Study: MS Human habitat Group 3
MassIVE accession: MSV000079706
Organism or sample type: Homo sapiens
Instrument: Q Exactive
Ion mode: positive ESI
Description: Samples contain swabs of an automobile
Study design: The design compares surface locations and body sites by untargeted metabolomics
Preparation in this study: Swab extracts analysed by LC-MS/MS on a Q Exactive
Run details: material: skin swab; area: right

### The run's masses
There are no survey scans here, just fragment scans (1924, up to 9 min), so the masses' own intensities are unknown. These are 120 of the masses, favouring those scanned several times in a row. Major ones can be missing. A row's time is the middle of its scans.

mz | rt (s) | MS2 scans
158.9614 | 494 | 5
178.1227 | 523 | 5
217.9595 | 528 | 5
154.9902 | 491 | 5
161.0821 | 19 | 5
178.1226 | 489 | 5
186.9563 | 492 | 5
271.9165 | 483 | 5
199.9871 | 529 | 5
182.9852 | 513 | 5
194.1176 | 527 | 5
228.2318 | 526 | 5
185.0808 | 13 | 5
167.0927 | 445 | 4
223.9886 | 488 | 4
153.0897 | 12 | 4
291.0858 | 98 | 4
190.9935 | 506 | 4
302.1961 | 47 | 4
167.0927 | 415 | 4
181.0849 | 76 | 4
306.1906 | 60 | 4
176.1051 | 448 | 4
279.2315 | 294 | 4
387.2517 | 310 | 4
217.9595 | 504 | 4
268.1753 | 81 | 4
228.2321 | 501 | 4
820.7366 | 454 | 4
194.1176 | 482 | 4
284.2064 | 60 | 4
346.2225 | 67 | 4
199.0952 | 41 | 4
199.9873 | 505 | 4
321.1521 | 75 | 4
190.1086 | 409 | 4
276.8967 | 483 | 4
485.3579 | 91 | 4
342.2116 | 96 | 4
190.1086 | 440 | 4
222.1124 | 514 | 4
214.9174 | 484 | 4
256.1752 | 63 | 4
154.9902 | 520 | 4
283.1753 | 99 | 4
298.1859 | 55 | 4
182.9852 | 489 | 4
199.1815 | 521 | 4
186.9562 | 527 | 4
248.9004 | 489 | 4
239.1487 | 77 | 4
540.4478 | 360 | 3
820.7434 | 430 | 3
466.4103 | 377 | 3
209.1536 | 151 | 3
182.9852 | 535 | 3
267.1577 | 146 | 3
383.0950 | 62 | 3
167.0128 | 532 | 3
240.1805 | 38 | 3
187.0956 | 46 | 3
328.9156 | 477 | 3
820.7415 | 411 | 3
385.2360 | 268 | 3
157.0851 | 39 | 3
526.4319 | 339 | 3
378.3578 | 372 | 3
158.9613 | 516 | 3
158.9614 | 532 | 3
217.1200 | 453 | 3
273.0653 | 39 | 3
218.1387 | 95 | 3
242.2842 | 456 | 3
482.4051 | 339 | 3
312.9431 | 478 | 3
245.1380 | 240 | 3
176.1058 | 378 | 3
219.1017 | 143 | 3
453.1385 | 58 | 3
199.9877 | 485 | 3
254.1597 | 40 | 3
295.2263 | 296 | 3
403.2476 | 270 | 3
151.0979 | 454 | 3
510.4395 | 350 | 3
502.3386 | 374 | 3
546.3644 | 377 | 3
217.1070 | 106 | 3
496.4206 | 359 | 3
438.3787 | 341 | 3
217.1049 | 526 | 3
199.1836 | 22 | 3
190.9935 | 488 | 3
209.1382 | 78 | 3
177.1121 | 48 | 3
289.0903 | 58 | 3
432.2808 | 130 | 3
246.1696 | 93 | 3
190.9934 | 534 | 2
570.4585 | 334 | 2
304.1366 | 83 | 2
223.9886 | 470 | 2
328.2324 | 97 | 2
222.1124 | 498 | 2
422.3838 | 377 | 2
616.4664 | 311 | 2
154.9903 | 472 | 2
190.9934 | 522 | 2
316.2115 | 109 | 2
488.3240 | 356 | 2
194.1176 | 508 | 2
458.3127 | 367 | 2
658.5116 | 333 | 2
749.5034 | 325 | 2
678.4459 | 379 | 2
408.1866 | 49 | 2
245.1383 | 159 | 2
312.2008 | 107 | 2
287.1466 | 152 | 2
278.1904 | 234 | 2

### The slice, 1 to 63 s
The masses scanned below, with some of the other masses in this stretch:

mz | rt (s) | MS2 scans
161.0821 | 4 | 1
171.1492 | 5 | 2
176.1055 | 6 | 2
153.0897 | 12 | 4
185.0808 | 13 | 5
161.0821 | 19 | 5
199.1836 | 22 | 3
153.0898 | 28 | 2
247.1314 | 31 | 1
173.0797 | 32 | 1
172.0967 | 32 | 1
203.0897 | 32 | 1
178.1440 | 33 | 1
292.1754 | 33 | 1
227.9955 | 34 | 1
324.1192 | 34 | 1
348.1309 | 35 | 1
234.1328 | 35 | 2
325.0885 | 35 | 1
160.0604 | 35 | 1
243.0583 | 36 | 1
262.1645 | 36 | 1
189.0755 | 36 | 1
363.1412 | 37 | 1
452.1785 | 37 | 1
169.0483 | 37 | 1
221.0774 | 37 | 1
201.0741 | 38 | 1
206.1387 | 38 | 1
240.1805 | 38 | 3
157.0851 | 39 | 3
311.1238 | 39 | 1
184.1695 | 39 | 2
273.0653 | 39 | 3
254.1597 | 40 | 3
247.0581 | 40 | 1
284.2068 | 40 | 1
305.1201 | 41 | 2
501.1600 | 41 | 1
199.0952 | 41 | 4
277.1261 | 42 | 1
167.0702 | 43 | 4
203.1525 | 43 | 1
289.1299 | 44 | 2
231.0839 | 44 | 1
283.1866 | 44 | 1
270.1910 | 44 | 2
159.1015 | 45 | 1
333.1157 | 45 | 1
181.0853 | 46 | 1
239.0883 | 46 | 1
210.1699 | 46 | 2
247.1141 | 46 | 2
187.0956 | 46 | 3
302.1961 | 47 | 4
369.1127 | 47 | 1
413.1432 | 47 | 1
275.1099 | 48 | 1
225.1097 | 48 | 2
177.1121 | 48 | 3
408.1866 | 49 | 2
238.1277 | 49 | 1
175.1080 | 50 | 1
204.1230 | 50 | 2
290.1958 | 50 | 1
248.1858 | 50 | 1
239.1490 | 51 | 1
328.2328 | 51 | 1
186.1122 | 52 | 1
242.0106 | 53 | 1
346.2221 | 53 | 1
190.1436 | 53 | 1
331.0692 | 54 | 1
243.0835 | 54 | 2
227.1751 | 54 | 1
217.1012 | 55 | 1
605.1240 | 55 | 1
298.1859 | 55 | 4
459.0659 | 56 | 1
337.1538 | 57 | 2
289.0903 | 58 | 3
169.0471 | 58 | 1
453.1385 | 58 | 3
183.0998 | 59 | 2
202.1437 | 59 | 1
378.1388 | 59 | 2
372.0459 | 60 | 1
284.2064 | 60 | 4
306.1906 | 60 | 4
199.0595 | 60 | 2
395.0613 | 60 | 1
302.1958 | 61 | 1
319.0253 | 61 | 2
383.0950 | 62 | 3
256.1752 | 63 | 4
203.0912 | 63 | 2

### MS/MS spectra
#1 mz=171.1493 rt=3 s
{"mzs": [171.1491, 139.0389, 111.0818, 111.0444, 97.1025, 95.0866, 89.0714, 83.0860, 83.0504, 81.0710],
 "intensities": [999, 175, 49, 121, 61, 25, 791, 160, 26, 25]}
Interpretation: Likely formula C9H18N2O ([M+H]+, ion C9H19N2O+). Confidence 0.90.
Candidates for C9H18N2O [M+H]+, with the chance of each: 0.25 3-Cyclohexyl-1,1-dimethylurea, CN(C)C(=O)NC1CCCCC1; 0.05 1-Cyclohexyl-3-ethylurea, CCNC(=O)NC1CCCCC1; 0.70 none of these
Assigned peaks: 83.0860 C6H11+ (C3H8N2O lost); 89.0714 C3H9N2O+ (C6H10 lost); 171.1491 C9H19N2O+ precursor

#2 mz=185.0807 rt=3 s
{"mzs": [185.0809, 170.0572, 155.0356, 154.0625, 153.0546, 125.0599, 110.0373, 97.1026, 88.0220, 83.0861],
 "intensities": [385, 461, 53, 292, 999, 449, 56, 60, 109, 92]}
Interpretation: Likely formula C9H12O4 ([M+H]+, ion C9H13O4+). Confidence 0.99.
Assigned peaks: 83.0861 C6H11+; 125.0599 C7H9O2+ (C2H4O2 lost); 153.0546 C8H9O3+ (CH4O lost); 154.0625 C8H10O3+•; 170.0572 C8H10O4+•; 185.0809 C9H13O4+ precursor

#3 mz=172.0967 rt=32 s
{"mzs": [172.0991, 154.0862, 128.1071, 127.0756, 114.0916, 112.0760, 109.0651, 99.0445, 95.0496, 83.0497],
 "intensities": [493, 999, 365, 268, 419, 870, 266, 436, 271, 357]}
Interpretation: Composition C8H14NO3+; not identified further. Confidence 0.99.
Assigned peaks: 83.0497 C5H7O+ (C3H7NO2 lost); 95.0496 C6H7O+ (C2H7NO2 lost); 99.0445 C5H7O2+ (C3H7NO lost); 109.0651 C7H9O+ (CH5NO2 lost); 112.0760 C6H10NO+ (C2H4O2 lost); 114.0916 C6H12NO+ (C2H2O2 lost); 127.0756 C7H11O2+ (CH3NO lost); 128.1071 C7H14NO+ (CO2 lost); 154.0862 C8H12NO2+ (H2O lost); 172.0991 C8H14NO3+ precursor

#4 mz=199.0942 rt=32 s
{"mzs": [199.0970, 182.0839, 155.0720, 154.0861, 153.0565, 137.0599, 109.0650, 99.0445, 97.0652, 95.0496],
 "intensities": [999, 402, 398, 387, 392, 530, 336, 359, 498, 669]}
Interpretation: Composition C10H15O4+; not identified further. Confidence 0.92.
Assigned peaks: 95.0496 C6H7O+; 97.0652 C6H9O+; 99.0445 C5H7O2+; 109.0650 C7H9O+ (C3H6O3 lost); 137.0599 C8H9O2+ (C2H6O2 lost); 199.0970 C10H15O4+ precursor

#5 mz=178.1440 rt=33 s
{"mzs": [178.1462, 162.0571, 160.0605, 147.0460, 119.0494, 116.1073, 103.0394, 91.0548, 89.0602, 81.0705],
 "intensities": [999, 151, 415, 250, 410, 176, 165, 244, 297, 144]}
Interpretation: Low-mass fragments fit 116.1073 C6H14NO+, 89.0602 C4H9O2+.

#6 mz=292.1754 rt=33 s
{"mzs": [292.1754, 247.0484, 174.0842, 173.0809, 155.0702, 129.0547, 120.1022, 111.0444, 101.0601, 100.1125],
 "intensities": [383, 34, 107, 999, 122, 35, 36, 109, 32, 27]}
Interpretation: Composition C13H26NO6+; not identified further. Confidence 0.99.
Assigned peaks: 111.0444 C6H7O2+; 155.0702 C8H11O3+; 173.0809 C8H13O4+; 292.1754 C13H26NO6+ precursor

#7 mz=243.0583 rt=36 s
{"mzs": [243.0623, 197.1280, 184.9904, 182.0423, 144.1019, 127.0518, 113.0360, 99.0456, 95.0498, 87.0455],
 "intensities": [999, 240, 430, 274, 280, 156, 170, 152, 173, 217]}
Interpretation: No annotation.

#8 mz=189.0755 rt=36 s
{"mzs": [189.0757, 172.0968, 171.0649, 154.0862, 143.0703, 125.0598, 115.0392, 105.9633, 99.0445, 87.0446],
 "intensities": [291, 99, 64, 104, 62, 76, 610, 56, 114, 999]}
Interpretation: Composition C8H13O5+; not identified further. Confidence 0.99.
Assigned peaks: 87.0446 C4H7O2+; 99.0445 C5H7O2+ (C3H6O3 lost); 115.0392 C5H7O3+ (C3H6O2 lost); 125.0598 C7H9O2+ (CH2O2 + H2O lost); 143.0703 C7H11O3+ (CH2O2 lost); 171.0649 C8H11O4+ (H2O lost); 189.0757 C8H13O5+ precursor

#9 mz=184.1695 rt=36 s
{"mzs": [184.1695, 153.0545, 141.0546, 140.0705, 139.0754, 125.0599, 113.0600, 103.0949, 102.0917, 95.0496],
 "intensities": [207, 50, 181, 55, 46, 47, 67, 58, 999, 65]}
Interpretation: Likely formula C11H21NO ([M+H]+, ion C11H22NO+). Confidence 0.75.
Assigned peaks: 95.0496 C6H7O+; 102.0917 C5H12NO+ (C6H10 lost); 184.1695 C11H22NO+ precursor

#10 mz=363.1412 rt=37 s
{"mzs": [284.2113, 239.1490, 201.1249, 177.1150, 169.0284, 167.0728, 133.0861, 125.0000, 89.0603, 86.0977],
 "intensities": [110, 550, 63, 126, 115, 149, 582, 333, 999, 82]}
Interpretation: Likely formula C12H27O10P ([M+H]+, ion C12H28O10P+). Confidence 0.80.
Candidates for C12H27O10P [M+H]+, with the chance of each: 0.45 hexaethylene glycol monophosphate, O=P(O)(O)OCCOCCOCCOCCOCCOCCO; 0.04 bis[2-[2-(2-hydroxyethoxy)ethoxy]ethyl] hydrogen phosphate, O=P(O)(OCCOCCOCCO)OCCOCCOCCO; 0.51 none of these
Assigned peaks: 89.0603 C4H9O2+; 125.0000 C2H6O4P+; 239.1490 C10H23O6+

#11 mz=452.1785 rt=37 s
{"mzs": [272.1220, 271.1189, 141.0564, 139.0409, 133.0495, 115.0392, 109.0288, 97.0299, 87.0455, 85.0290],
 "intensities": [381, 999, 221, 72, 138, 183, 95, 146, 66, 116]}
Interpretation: [M+NH4]+ of C18H26O12; a weak lead is COc1cc(OC2OC(COC3OCC(O)(CO)C3O)C(O)C(O)C2O)ccc1O or something close to it. Confidence 0.51.
Assigned peaks: 85.0290 C4H5O2+; 109.0288 C6H5O2+; 115.0392 C5H7O3+; 133.0495 C5H9O4+; 271.1189 C13H19O6+

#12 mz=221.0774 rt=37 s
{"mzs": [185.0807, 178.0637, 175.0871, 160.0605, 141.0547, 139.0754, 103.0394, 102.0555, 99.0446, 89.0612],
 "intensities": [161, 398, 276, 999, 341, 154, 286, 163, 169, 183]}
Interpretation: Best ion formula, uncertain: C10H14NaO4+. This ion alone may not settle the call. Much of the strong signal is not assigned to this ion.

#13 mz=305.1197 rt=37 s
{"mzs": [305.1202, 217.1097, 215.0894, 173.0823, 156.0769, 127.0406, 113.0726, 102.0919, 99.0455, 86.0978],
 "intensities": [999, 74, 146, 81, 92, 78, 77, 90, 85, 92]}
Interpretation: Low-mass fragments fit 102.0919 C5H12NO+.

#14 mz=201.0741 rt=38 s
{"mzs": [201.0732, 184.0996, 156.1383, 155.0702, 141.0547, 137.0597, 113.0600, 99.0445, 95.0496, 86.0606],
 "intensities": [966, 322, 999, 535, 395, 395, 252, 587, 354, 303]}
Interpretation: Precursor loses CH2O2 to 155.0702. Low-mass fragments fit 113.0600 C6H9O2+.

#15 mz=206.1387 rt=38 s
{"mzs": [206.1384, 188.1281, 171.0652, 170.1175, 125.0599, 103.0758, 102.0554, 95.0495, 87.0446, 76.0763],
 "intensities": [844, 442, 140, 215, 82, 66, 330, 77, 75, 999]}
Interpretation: Formula C9H19NO4, ion [M+H]+. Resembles Dexpanthenol (CC(C)(CO)C(O)C(=O)NCCCO) but not peak for peak; possibly an isomer.
Assigned peaks: 76.0763 C3H10NO+; 95.0495 C6H7O+; 102.0554 C4H8NO2+; 103.0758 C5H11O2+; 170.1175 C9H16NO2+ (2 H2O lost); 188.1281 C9H18NO3+ (H2O lost); 206.1384 C9H20NO4+ precursor

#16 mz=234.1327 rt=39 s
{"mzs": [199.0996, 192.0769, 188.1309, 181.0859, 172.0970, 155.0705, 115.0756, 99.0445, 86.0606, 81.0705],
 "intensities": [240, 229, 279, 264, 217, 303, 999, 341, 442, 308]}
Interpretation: Best ion formula, uncertain: C10H20NO5+. Confidence 0.84.
Assigned peaks: 81.0705 C6H9+; 86.0606 C4H8NO+; 99.0445 C5H7O2+; 115.0756 C6H11O2+; 155.0705 C8H11O3+; 172.0970 C8H14NO3+ (C2H6O2 lost); 181.0859 C10H13O3+ (2 H2O + NH3 lost)

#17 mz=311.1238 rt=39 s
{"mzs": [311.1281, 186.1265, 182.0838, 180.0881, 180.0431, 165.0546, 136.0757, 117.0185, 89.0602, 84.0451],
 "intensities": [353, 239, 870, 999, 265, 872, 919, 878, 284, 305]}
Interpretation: Composition C14H19N2O6+; not identified further. Confidence 1.00.
Assigned peaks: 84.0451 C4H6NO+; 89.0602 C4H9O2+; 117.0185 C4H5O4+; 136.0757 C8H10NO+; 165.0546 C9H9O3+; 180.0431 C9H8O4+•; 182.0838 C12H10N2+•; 311.1281 C14H19N2O6+ precursor

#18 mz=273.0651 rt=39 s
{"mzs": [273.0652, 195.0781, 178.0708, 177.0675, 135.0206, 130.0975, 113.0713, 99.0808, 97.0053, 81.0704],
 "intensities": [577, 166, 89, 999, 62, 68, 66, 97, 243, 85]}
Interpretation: Low-mass fragments fit 130.0975 C5H12N3O+, 113.0713 C5H9N2O+, 99.0808 C6H11O+, 81.0704 C6H9+. Formula candidates: C14H15ClNaO2+, score 0.08.

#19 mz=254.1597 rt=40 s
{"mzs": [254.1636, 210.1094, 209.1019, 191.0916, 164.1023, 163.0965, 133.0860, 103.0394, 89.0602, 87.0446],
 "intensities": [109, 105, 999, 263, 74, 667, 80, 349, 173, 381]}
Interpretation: Likely formula C10H20O6 ([M+NH4]+, ion C10H24NO6+). Confidence 0.80.
Assigned peaks: 87.0446 C4H7O2+; 89.0602 C4H9O2+; 103.0394 C4H7O3+; 163.0965 C7H15O4+ (C3H9NO2 lost); 191.0916 C8H15O5+; 209.1019 C8H17O6+ (C2H7N lost)

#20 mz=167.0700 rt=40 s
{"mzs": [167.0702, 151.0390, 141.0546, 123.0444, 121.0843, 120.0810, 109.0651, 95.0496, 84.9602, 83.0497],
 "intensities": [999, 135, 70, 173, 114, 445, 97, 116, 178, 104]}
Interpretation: Low-mass fragments fit 123.0444 C7H7O2+, 109.0651 C7H9O+, 95.0496 C6H7O+, 83.0497 C5H7O+.

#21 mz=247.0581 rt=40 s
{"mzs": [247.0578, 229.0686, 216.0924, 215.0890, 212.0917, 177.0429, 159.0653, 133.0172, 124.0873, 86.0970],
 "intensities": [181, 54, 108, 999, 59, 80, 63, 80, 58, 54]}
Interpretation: Best ion formula, uncertain: C8H16KO6+. This ion alone may not settle the call. Much of the strong signal is not assigned to this ion.

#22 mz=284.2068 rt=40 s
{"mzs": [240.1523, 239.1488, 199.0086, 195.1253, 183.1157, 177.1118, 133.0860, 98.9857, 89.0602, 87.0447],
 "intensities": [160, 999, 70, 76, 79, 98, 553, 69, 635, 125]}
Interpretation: Likely formula C12H26O6 ([M+NH4]+, ion C12H30NO6+). A better scan would help confirm this. Confidence 0.71.
Assigned peaks: 87.0447 C4H7O2+; 89.0602 C4H9O2+; 239.1488 C10H23O6+ (C2H7N lost)

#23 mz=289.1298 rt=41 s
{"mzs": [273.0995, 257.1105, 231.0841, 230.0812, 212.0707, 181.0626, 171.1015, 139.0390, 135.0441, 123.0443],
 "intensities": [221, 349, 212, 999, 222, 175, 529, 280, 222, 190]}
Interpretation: Low-mass fragments fit 123.0443 C7H7O2+.

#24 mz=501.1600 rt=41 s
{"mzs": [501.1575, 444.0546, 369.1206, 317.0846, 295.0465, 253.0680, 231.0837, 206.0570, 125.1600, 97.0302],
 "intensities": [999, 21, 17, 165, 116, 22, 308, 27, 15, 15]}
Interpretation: Likely formula C20H30O13 ([M+Na]+, ion C20H30NaO13+). A better scan would help confirm this. Confidence 0.82.
Assigned peaks: 231.0837 C8H16NaO6+; 253.0680 C10H14NaO6+; 317.0846 C11H18NaO9+; 369.1206 C17H21O9+; 501.1575 C20H30NaO13+ precursor

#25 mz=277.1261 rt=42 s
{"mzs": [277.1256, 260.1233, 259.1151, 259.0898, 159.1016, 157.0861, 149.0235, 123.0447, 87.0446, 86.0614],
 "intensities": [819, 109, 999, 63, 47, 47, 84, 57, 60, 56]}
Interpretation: Likely formula C10H22O7 ([M+Na]+, ion C10H22NaO7+). Confidence 0.74.
Candidates for C10H22O7 [M+Na]+, with the chance of each: 0.10 Dipentaerythritol, OCC(CO)(CO)COCC(CO)(CO)CO; 0.90 none of these
Assigned peaks: 87.0446 C4H7O2+; 123.0447 C7H7O2+; 157.0861 C8H13O3+; 159.1016 C8H15O3+; 259.1151 C10H20NaO6+ (H2O lost); 277.1256 C10H22NaO7+ precursor

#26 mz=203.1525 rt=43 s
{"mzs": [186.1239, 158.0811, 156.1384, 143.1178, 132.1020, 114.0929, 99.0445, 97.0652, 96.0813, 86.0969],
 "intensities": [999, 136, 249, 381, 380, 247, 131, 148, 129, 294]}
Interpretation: Low-mass fragments fit 96.0813 C6H10N+, 86.0969 C5H12N+.

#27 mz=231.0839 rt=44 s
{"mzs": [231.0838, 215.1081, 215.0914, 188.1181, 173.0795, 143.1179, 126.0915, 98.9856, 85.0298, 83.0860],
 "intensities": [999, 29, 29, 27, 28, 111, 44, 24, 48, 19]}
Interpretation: No confident match or formula.

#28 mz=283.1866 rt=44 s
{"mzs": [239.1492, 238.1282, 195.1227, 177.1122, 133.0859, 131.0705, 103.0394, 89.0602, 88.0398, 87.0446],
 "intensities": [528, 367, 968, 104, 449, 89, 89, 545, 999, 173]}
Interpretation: Low-mass fragments fit 131.0705 C6H11O3+, 103.0394 C4H7O3+, 89.0602 C4H9O2+, 87.0446 C4H7O2+. Formula candidates: C11H27N2O6+, score 0.22.

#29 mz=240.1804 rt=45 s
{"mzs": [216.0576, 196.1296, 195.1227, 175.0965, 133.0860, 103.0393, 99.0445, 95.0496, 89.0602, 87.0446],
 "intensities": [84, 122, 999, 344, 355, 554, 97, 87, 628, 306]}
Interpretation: Best ion formula, uncertain: C10H26NO5+. Confidence 0.58.
Assigned peaks: 87.0446 C4H7O2+; 89.0602 C4H9O2+; 95.0496 C6H7O+; 99.0445 C5H7O2+; 103.0393 C4H7O3+; 195.1227 C8H19O5+ (C2H7N lost)

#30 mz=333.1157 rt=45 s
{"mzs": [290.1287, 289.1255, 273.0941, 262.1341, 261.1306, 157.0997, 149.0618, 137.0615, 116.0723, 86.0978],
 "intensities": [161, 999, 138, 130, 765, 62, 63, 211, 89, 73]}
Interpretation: Tentatively O=C(O)C(=O)OCCOCCOCCOCCOCCO (C12H22O9, [M+Na]+). Confidence 0.62.
Candidates for C12H22O9 [M+Na]+, with the chance of each: 0.62 O=C(O)C(=O)OCCOCCOCCOCCOCCO; 0.38 none of these
Assigned peaks: 261.1306 C10H22NaO6+ (C2O3 lost); 273.0941 C10H18NaO7+ (C2H4O2 lost); 289.1255 C11H22NaO7+ (CO2 lost)

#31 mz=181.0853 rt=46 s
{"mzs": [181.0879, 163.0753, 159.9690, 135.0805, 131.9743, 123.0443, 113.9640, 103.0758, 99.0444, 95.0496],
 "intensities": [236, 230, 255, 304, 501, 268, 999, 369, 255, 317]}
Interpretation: Best ion formula, uncertain: C10H13O3+.

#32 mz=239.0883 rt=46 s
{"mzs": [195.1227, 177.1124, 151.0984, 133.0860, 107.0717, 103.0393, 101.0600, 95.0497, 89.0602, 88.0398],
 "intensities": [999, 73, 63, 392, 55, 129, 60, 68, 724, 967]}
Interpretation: Low-mass fragments fit 103.0393 C4H7O3+, 101.0600 C5H9O2+, 95.0497 C6H7O+, 89.0602 C4H9O2+, 88.0398 C3H6NO2+.

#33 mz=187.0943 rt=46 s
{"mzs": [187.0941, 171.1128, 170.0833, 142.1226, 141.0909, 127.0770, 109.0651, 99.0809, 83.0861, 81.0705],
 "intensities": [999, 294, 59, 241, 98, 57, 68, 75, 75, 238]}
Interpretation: Unknown.

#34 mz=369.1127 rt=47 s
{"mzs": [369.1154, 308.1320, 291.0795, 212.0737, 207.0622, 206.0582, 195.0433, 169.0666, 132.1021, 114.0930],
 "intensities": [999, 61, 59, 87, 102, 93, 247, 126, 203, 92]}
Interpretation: Unassigned.

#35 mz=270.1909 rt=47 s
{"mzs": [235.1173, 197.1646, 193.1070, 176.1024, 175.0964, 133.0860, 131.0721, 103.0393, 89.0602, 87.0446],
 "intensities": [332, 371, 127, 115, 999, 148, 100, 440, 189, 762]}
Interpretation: Likely formula C11H24O6 ([M+NH4]+, ion C11H28NO6+). A better scan would help confirm this. Confidence 0.74.
Assigned peaks: 87.0446 C4H7O2+; 89.0602 C4H9O2+; 103.0393 C4H7O3+; 175.0964 C8H15O4+; 193.1070 C8H17O5+

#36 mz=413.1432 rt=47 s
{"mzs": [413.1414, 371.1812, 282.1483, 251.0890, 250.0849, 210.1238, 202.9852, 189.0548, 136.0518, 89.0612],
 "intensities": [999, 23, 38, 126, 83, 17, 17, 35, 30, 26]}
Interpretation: Likely formula C17H26O10 ([M+Na]+, ion C17H26NaO10+). A better scan would help confirm this. Confidence 0.90.
Candidates for C17H26O10 [M+Na]+, with the chance of each: 0.39 COc1cc(CC(O)CO)cc(OC)c1OC1OC(CO)C(O)C(O)C1O; 0.61 none of these
Assigned peaks: 136.0518 C8H8O2+•; 189.0548 C11H9O3+; 251.0890 C11H16NaO5+; 413.1414 C17H26NaO10+ precursor

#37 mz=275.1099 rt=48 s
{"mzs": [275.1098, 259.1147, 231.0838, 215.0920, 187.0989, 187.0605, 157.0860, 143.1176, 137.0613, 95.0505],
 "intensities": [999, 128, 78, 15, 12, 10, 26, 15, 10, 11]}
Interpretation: Best ion formula, uncertain: C10H20NaO7+. A better scan would help confirm this.

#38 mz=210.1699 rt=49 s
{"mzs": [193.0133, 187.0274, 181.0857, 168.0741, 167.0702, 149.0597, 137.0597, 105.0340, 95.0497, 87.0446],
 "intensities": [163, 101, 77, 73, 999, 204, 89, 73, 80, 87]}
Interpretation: Unassigned.

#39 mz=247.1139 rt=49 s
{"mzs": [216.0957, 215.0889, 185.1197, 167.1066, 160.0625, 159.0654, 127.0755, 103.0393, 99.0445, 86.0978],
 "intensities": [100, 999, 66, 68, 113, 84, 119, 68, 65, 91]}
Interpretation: Precursor loses CH4O to 215.0889.

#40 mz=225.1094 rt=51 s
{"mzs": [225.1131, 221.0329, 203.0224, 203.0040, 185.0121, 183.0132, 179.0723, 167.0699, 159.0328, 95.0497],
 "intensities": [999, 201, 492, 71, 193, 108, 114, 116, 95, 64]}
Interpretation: Not annotated.

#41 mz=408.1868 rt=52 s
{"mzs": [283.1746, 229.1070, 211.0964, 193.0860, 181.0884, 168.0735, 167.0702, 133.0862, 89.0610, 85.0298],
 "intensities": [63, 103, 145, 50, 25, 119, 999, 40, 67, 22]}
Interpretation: Elutes with scan 36, and together they fit one molecule, C17H26O10, as [M+Na]+ there and [M+NH4]+ here. [M+NH4]+ of C17H26O10; a weak lead is COc1cc(CC(O)CO)cc(OC)c1OC1OC(CO)C(O)C(O)C1O or something close to it. Confidence 0.53.
Assigned peaks: 167.0702 C9H11O3+; 193.0860 C11H13O3+; 211.0964 C11H15O4+; 229.1070 C11H17O5+; 283.1746 C12H27O7+

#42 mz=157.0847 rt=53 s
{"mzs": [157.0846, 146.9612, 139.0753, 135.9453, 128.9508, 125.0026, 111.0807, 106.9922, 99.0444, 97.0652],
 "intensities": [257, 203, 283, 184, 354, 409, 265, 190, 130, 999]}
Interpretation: Precursor loses H2O to 139.0753. Low-mass fragments fit 111.0807 C7H11O+, 99.0444 C5H7O2+, 97.0652 C6H9O+.

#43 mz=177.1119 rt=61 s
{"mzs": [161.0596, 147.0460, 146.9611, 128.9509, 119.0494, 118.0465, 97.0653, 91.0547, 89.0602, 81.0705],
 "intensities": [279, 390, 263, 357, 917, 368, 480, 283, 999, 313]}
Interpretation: Composition C8H17O4+; not identified further. Much of the strong signal is not assigned to this ion.

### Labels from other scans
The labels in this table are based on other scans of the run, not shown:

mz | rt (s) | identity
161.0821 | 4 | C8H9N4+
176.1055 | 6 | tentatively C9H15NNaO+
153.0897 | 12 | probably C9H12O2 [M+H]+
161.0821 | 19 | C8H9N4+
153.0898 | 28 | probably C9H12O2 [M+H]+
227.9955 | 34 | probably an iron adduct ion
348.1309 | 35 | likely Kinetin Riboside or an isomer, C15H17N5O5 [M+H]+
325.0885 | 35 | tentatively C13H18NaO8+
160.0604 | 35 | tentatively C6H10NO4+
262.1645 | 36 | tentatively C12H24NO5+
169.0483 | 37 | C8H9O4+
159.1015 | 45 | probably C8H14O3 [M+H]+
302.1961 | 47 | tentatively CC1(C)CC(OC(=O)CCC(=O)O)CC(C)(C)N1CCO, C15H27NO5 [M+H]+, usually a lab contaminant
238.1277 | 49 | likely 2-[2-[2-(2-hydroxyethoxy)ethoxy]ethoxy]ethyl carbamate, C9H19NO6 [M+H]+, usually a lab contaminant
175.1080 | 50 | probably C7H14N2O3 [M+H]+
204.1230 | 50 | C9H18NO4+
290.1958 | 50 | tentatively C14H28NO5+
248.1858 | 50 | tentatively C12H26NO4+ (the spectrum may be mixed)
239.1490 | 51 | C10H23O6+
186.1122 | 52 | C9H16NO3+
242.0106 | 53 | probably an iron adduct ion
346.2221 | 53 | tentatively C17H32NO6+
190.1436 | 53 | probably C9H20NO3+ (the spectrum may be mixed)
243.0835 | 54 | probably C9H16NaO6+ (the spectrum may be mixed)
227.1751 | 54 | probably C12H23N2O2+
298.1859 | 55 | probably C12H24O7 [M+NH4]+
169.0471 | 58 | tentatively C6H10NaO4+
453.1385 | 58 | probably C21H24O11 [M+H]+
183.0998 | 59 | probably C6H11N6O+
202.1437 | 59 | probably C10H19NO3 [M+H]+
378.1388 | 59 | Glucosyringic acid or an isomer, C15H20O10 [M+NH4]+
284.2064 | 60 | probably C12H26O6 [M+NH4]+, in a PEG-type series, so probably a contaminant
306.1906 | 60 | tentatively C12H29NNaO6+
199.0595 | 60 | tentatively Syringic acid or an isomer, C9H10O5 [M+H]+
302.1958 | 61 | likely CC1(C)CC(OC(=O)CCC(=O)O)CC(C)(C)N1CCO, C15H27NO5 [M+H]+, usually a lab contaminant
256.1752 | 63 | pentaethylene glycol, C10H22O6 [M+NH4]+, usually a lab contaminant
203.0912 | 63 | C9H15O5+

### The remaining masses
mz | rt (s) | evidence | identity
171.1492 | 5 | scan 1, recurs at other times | probably C9H18N2O [M+H]+ (perhaps background, or a peak's tail)
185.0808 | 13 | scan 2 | probably C9H12O4 [M+H]+
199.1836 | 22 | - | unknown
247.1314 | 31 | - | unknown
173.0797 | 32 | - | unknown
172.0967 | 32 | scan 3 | C8H14NO3+
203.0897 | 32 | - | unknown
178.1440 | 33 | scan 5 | unknown
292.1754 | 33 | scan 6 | C13H26NO6+
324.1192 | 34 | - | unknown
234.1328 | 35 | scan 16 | tentatively C10H20NO5+
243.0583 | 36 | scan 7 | unknown
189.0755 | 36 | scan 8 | C8H13O5+
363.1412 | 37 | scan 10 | probably C12H27O10P [M+H]+
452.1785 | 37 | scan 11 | tentatively COc1cc(OC2OC(COC3OCC(O)(CO)C3O)C(O)C(O)C2O)ccc1O or an isomer, C18H26O12 [M+NH4]+
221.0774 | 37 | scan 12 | tentatively C10H14NaO4+ (the spectrum may be mixed)
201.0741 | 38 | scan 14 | unknown
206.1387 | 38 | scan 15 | tentatively Dexpanthenol or an isomer, C9H19NO4 [M+H]+
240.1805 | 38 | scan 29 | tentatively C10H26NO5+, in a PEG-type series, so probably a contaminant
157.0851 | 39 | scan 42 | unknown
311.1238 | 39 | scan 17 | C14H19N2O6+
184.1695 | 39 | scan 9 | probably C11H21NO [M+H]+
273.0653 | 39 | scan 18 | unknown
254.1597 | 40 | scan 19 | probably C10H20O6 [M+NH4]+
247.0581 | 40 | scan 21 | tentatively C8H16KO6+ (the spectrum may be mixed)
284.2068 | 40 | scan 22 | probably C12H26O6 [M+NH4]+, in a PEG-type series, so probably a contaminant
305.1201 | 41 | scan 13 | unknown
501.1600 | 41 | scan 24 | probably C20H30O13 [M+Na]+
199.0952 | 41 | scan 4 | C10H15O4+
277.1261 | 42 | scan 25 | probably C10H22O7 [M+Na]+
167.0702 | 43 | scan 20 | unknown
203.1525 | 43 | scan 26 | unknown
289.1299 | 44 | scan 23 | unknown
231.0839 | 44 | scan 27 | unknown
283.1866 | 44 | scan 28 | unknown
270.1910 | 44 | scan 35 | probably C11H24O6 [M+NH4]+
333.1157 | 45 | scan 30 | tentatively O=C(O)C(=O)OCCOCCOCCOCCOCCO, C12H22O9 [M+Na]+, usually a lab contaminant
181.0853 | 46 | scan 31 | tentatively C10H13O3+
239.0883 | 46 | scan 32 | unknown
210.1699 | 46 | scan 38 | unknown
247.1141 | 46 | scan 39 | unknown
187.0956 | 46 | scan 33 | unknown
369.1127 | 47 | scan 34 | unknown
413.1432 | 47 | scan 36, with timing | probably [M+Na]+ of the molecule that gives 408.1866 (tentatively COc1cc(CC(O)CO)cc(OC)c1OC1OC(CO)C(O)C(O)C1O or an isomer)
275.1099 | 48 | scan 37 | tentatively C10H20NaO7+
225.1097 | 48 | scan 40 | unknown
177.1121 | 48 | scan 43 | probably C8H17O4+ (the spectrum may be mixed)
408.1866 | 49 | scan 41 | tentatively COc1cc(CC(O)CO)cc(OC)c1OC1OC(CO)C(O)C(O)C1O or an isomer, C17H26O10 [M+NH4]+
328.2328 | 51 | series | likely a PEG-type polymer or detergent, one of a series with steps of C2H4O
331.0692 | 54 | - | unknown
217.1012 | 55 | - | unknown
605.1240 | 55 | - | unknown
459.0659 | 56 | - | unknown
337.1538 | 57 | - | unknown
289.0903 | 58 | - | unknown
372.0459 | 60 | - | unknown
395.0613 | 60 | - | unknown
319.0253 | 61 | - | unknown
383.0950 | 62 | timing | probably [M+Na]+ of the molecule that gives 378.1388 (Glucosyringic acid or an isomer)

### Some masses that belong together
- At 49 s, 2 masses probably come from one molecule, tentatively COc1cc(CC(O)CO)cc(OC)c1OC1OC(CO)C(O)C(O)C1O or an isomer (C17H26O10): 408.1866 [M+NH4]+ and 413.1432 [M+Na]+.
- At 59 s, 2 masses probably come from one molecule, Glucosyringic acid or an isomer (C15H20O10): 378.1388 [M+NH4]+ and 383.0950 [M+Na]+.